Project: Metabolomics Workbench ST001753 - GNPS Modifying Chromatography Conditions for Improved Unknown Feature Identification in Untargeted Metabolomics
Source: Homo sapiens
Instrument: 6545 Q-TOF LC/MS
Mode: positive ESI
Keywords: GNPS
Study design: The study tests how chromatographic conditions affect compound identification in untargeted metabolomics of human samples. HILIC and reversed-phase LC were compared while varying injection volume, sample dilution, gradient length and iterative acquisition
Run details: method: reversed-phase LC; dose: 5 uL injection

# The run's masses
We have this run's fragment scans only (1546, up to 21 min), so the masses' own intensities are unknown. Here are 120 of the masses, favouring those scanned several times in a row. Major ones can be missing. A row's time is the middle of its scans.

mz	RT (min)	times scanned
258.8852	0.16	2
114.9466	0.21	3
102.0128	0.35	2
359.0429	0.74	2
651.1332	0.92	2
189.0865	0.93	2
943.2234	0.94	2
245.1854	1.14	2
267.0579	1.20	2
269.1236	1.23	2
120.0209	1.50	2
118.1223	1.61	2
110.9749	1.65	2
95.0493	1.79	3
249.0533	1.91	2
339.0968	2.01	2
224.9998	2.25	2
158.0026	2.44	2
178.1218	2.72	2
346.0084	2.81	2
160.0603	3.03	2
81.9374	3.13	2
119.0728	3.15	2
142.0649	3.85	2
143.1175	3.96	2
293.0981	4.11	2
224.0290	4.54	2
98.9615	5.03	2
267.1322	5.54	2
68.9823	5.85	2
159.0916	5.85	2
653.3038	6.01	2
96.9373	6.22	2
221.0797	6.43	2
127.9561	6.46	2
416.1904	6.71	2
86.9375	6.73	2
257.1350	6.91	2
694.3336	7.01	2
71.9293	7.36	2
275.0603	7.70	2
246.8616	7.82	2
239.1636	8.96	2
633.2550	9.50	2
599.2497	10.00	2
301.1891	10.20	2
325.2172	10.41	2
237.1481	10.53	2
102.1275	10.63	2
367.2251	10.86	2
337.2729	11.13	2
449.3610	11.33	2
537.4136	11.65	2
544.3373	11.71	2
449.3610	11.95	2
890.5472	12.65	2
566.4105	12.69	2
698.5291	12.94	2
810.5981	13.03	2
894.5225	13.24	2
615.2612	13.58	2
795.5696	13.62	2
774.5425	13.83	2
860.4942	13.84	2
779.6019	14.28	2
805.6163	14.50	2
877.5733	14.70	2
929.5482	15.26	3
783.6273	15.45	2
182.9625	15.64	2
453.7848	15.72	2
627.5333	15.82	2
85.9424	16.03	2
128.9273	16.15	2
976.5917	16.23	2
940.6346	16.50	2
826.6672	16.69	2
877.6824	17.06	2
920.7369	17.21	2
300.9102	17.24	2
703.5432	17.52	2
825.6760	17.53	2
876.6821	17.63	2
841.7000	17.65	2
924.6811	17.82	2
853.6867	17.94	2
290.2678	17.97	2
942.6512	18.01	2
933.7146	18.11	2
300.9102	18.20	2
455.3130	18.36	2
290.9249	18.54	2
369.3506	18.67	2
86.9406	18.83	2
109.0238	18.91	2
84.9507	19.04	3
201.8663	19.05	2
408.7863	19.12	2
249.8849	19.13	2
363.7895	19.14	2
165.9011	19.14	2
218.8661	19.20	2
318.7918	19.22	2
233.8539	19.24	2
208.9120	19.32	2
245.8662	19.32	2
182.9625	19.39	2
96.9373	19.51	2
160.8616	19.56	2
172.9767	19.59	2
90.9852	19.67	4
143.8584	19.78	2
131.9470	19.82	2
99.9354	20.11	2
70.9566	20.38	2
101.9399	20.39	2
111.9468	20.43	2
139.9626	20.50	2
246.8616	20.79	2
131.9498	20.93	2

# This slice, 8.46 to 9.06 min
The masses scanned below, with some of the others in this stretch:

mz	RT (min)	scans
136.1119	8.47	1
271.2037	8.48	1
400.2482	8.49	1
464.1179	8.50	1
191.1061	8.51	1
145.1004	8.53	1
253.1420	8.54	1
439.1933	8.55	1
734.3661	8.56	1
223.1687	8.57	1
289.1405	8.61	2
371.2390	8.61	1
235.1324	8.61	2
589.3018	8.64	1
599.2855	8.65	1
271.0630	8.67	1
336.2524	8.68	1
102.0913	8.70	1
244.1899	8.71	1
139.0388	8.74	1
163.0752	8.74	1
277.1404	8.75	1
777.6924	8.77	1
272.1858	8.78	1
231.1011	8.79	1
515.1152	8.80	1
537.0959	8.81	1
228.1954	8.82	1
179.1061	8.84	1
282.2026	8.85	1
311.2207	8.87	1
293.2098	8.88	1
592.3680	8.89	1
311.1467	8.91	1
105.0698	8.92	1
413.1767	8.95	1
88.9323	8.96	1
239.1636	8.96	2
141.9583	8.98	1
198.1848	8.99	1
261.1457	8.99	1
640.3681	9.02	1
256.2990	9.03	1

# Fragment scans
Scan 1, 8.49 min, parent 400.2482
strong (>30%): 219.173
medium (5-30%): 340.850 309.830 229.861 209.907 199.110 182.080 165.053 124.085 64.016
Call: Composition C24H34NO4+; not identified further. Confidence 0.94.
Fragment ions: m/z 165.053 C9H9O3+ | m/z 182.080 C9H12NO3+ | m/z 199.110 C14H15O+ | m/z 219.173 C15H23O+

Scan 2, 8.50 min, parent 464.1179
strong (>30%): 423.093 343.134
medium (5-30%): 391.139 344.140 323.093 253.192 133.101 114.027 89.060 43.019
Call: Fragments with one fitting formula: 133.101 C10H13+, 89.060 C4H9O2+, 43.019 C2H3O+.

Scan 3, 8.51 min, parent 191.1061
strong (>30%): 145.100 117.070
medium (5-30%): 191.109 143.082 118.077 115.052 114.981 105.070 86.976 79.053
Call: Composition C12H15O2+; not identified further. Confidence 1.00.
Fragment ions: m/z 79.053 C6H7+ | m/z 105.070 C8H9+ loss of C4H6O2 | m/z 117.070 C9H9+ loss of C3H6O2 | m/z 118.077 C9H10+• | m/z 145.100 C11H13+ loss of CH2O2

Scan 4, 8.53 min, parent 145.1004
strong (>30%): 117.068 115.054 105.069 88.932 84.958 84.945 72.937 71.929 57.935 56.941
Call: Ion formula probably C11H13+. Possibly formed in the source. Some main peaks are unassigned, so the spectrum may be mixed.

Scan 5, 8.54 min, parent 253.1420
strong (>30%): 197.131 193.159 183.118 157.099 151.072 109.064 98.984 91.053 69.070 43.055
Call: Ion formula probably C14H21O4+. The call may need more than this one scan.

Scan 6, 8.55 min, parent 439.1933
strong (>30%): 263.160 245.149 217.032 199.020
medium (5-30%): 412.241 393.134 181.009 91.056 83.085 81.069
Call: Ion formula probably C20H32NaO9+. Confidence 0.85.
Fragment ions: m/z 81.069 C6H9+ | m/z 83.085 C6H11+ | m/z 181.009 C6H6NaO5+ | m/z 199.020 C6H8NaO6+ | m/z 245.149 C14H22NaO2+ | m/z 263.160 C14H24NaO3+

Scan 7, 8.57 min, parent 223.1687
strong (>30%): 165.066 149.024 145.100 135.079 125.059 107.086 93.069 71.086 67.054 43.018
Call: Composition C14H23O2+; not identified further. Confidence 0.95.
Fragment ions: m/z 43.018 C2H3O+ | m/z 67.054 C5H7+ | m/z 93.069 C7H9+ | m/z 107.086 C8H11+ | m/z 125.059 C7H9O2+ loss of C7H14 | m/z 135.079 C9H11O+ loss of C5H12O | m/z 145.100 C11H13+

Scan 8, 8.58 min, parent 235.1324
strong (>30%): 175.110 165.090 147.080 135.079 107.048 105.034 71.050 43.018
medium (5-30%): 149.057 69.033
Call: Likely formula C14H18O3 ([M+H]+, ion C14H19O3+). Confidence 0.92.
Fragment ions: m/z 43.018 C2H3O+ | m/z 69.033 C4H5O+ | m/z 71.050 C4H7O+ | m/z 105.034 C7H5O+ | m/z 107.048 C7H7O+ | m/z 135.079 C9H11O+ | m/z 147.080 C10H11O+ loss of C4H8O2 | m/z 165.090 C10H13O2+ loss of C4H6O | m/z 175.110 C12H15O+ loss of C2H4O2

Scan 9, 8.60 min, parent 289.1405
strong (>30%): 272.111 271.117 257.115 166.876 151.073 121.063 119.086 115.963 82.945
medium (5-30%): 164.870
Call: Ion formula probably C15H22NaO4+. Confidence 0.60.
Fragment ions: m/z 119.086 C9H11+ | m/z 121.063 C6H10NaO+ | m/z 151.073 C7H12NaO2+ | m/z 257.115 C14H18NaO3+ loss of CH4O

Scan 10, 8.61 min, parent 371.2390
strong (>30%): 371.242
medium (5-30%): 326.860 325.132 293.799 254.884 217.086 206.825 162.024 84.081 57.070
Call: Fragments with one fitting formula: 84.081 C5H10N+, 57.070 C4H9+. Often a marker: 84.081 (lysine or pipecolate immonium); isomers are possible.

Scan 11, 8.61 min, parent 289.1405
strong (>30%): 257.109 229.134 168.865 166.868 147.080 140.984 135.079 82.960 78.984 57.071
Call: No confident match or formula.

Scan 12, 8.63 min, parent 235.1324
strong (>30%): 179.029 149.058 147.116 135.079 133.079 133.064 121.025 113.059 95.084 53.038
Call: Likely formula C14H18O3 ([M+H]+, ion C14H19O3+).

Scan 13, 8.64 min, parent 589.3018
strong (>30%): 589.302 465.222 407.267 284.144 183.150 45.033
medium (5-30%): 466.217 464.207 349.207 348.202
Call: Ion formula probably C33H41N4O6+. The call may need more than this one scan. Confidence 0.63.
Fragment ions: m/z 45.033 C2H5O+ | m/z 284.144 C21H18N+ | m/z 348.202 C19H28N2O4+• | m/z 349.207 C14H29N4O6+ | m/z 407.267 C26H35N2O2+ | m/z 465.222 C28H33O6+ | m/z 466.217 C27H32NO6+ | m/z 589.302 C33H41N4O6+ precursor

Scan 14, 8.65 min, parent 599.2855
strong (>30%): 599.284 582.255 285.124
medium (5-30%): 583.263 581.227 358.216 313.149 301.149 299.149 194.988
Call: Candidate ion formulas, none certain: C32H40N4NaO6+ 0.08. Losses from the precursor: NH3 to 582.255.

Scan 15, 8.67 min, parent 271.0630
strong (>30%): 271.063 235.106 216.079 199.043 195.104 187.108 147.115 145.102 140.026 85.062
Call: Fragments with one fitting formula: 147.115 C11H15+.

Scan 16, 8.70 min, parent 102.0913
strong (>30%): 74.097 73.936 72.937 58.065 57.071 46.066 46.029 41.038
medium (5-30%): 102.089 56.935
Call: Composition C5H12NO+; not identified further. Confidence 0.98.
Fragment ions: m/z 41.038 C3H5+ loss of C2H7NO | m/z 46.029 CH4NO+ loss of C4H8 | m/z 46.066 C2H8N+ loss of C3H4O | m/z 57.071 C4H9+ loss of CH3NO | m/z 58.065 C3H8N+ loss of C2H4O | m/z 74.097 C4H12N+ loss of CO

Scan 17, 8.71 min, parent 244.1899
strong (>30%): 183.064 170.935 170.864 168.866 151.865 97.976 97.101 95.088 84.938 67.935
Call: Ion formula probably C13H26NO3+. Some main peaks are unassigned, so the spectrum may be mixed.

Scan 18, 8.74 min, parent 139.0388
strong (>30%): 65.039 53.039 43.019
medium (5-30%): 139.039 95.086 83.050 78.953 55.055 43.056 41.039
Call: Composition C7H7O3+; not identified further. Confidence 1.00.
Fragment ions: m/z 41.039 C3H5+ loss of C4H2O3 | m/z 43.019 C2H3O+ loss of C5H4O2 | m/z 53.039 C4H5+ loss of C3H2O3 | m/z 55.055 C4H7+ loss of C3O3 | m/z 65.039 C5H5+ loss of C2H2O3 | m/z 83.050 C5H7O+ loss of C2O2 | m/z 139.039 C7H7O3+ precursor

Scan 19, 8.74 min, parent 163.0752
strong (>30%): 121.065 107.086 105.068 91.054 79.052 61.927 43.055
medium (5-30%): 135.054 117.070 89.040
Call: Ion formula probably C10H11O2+. Possibly formed in the source. Confidence 0.66.
Fragment ions: m/z 43.055 C3H7+ | m/z 91.054 C7H7+ loss of C3H4O2 | m/z 107.086 C8H11+ loss of C2O2 | m/z 117.070 C9H9+ loss of CH2O2 | m/z 121.065 C8H9O+ loss of C2H2O

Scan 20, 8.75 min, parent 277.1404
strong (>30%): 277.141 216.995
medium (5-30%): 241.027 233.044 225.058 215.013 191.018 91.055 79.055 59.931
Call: Composition C14H22NaO4+; not identified further. This ion alone may not settle the call.

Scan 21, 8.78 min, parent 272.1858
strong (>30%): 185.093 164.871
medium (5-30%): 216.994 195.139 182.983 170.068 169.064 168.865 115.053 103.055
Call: No confident match or formula.

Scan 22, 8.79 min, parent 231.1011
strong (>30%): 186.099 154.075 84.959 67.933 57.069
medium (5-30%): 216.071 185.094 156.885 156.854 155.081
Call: Losses from the precursor: CH2O2 to 185.094. Fragments with one fitting formula: 57.069 C4H9+.

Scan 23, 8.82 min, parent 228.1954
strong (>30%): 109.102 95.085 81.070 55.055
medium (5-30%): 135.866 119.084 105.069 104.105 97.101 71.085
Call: Composition C13H26NO2+; not identified further. Confidence 0.96.
Fragment ions: m/z 55.055 C4H7+ | m/z 71.085 C5H11+ | m/z 81.070 C6H9+ | m/z 95.085 C7H11+ | m/z 97.101 C7H13+ | m/z 105.069 C8H9+ | m/z 109.102 C8H13+ | m/z 119.084 C9H11+

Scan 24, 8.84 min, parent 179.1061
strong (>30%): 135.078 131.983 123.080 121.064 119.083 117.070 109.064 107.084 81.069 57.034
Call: Candidate ion formulas, none certain: C11H15O2+ 0.58. If C11H15O2+: peaks explained: 123.080 C8H11O+, 121.064 C8H9O+, 117.070 C9H9+, 109.064 C7H9O+, 107.084 C8H11+, 81.069 C6H9+, 57.034 C3H5O+.

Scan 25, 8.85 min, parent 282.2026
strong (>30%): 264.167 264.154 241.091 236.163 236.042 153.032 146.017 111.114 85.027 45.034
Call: Fragments with one fitting formula: 45.034 C2H5O+.

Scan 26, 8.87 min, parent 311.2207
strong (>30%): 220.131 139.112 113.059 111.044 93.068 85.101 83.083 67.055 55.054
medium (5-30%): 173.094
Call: Ion formula probably C18H31O4+. Confidence 0.67.
Fragment ions: m/z 55.054 C4H7+ | m/z 85.101 C6H13+ | m/z 93.068 C7H9+ | m/z 111.044 C6H7O2+ | m/z 113.059 C6H9O2+ | m/z 139.112 C9H15O+

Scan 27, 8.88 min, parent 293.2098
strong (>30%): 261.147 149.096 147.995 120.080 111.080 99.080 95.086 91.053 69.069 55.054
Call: Fragments with one fitting formula: 149.096 C10H13O+, 95.086 C7H11+, 91.053 C7H7+, 69.069 C5H9+, 55.054 C4H7+. Often a marker: 91.053 (benzyl or tropylium); isomers are possible.

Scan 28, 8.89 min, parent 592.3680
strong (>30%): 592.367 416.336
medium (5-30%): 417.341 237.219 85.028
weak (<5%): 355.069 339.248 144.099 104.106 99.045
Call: Losses from the precursor: C6H8O6 to 416.336. Fragments with one fitting formula: 104.106 C5H14NO+, 99.045 C5H7O2+, 85.028 C4H5O2+.

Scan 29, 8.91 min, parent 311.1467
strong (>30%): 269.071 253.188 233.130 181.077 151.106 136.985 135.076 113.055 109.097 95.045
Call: Ion formula probably C14H24NaO6+. The call may need more than this one scan. Some main peaks are unassigned, so the spectrum may be mixed.

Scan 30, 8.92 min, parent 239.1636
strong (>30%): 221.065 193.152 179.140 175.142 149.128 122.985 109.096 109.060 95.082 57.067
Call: Ion formula probably C14H23O3+. This scan alone may not settle the call. Some main peaks are unassigned, so the spectrum may be mixed.

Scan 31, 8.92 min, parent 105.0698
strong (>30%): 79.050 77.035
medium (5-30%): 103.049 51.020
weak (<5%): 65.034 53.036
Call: Composition C8H9+; not identified further. This scan alone may not settle the call. Some main peaks are unassigned, so the spectrum may be mixed.

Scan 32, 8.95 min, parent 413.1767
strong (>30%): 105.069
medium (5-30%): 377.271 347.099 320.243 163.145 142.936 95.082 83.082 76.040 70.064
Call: Fragments with one fitting formula: 105.069 C8H9+, 76.040 C2H6NO2+, 70.064 C4H8N+. Often a marker: 70.064 (proline immonium); isomers are possible.

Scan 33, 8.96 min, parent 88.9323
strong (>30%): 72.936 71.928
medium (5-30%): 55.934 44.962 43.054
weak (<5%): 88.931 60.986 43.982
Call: Reads as inorganic or metal-containing ion. Confidence 0.80.

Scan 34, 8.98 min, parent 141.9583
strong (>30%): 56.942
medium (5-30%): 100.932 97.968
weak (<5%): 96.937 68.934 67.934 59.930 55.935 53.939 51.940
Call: Reads as inorganic or metal-containing ion. Confidence 0.80.

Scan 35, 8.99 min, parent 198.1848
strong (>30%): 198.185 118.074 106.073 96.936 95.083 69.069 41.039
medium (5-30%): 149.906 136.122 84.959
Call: Likely formula C12H23NO ([M+H]+, ion C12H24NO+). Some main peaks are unassigned, so the spectrum may be mixed.

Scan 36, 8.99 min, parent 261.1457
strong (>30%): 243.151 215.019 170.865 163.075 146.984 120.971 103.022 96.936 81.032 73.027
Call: Ion formula probably C14H22NaO3+. This ion alone may not settle the call. Some main peaks are unassigned, so the spectrum may be mixed.

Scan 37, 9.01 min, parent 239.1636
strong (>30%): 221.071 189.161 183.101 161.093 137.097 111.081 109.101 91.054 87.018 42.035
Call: Ion formula probably C14H23O3+.

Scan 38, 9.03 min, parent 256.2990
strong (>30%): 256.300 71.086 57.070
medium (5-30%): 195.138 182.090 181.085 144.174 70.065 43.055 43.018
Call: Ion formula probably C17H38N+. Confidence 0.89. Likely class: Organonitrogen compounds.
Fragment ions: m/z 43.055 C3H7+ | m/z 57.070 C4H9+ | m/z 71.086 C5H11+ | m/z 144.174 C9H22N+ | m/z 256.300 C17H38N+ precursor

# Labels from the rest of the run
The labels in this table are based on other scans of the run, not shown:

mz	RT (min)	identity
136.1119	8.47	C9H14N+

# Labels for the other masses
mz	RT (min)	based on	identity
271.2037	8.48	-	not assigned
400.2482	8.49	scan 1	C24H34NO4+
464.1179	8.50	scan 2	not assigned
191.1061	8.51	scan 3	C12H15O2+
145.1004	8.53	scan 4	tentatively C11H13+ (the spectrum may be mixed)
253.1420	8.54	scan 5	tentatively C14H21O4+
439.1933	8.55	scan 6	tentatively C20H32NaO9+
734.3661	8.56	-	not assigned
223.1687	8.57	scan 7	C14H23O2+
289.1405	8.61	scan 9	tentatively C15H22NaO4+
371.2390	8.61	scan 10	not assigned
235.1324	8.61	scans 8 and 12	probably C14H18O3 [M+H]+
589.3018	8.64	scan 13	tentatively C33H41N4O6+
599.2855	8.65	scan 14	not assigned
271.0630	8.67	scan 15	not assigned
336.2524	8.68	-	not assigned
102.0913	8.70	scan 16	C5H12NO+
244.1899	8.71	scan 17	tentatively C13H26NO3+ (the spectrum may be mixed)
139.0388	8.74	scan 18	C7H7O3+
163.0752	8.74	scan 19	tentatively C10H11O2+
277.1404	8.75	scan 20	probably C14H22NaO4+
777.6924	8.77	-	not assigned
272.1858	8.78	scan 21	not assigned
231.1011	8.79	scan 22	not assigned
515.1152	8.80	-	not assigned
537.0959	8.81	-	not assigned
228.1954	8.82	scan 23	C13H26NO2+
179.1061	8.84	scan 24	not assigned
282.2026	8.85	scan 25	not assigned
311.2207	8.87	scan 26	tentatively C18H31O4+
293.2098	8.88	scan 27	not assigned
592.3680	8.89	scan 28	not assigned
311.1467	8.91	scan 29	tentatively C14H24NaO6+ (the spectrum may be mixed)
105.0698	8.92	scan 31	probably C8H9+ (the spectrum may be mixed)
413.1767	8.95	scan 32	not assigned
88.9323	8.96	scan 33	probably an inorganic or metal-containing ion
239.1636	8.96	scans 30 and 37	tentatively C14H23O3+ (the spectrum may be mixed)
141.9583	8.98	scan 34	probably an inorganic or metal-containing ion
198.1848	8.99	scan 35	probably C12H23NO [M+H]+ (the spectrum may be mixed)
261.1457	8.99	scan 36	tentatively C14H22NaO3+ (the spectrum may be mixed)
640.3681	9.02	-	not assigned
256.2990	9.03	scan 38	tentatively C17H38N+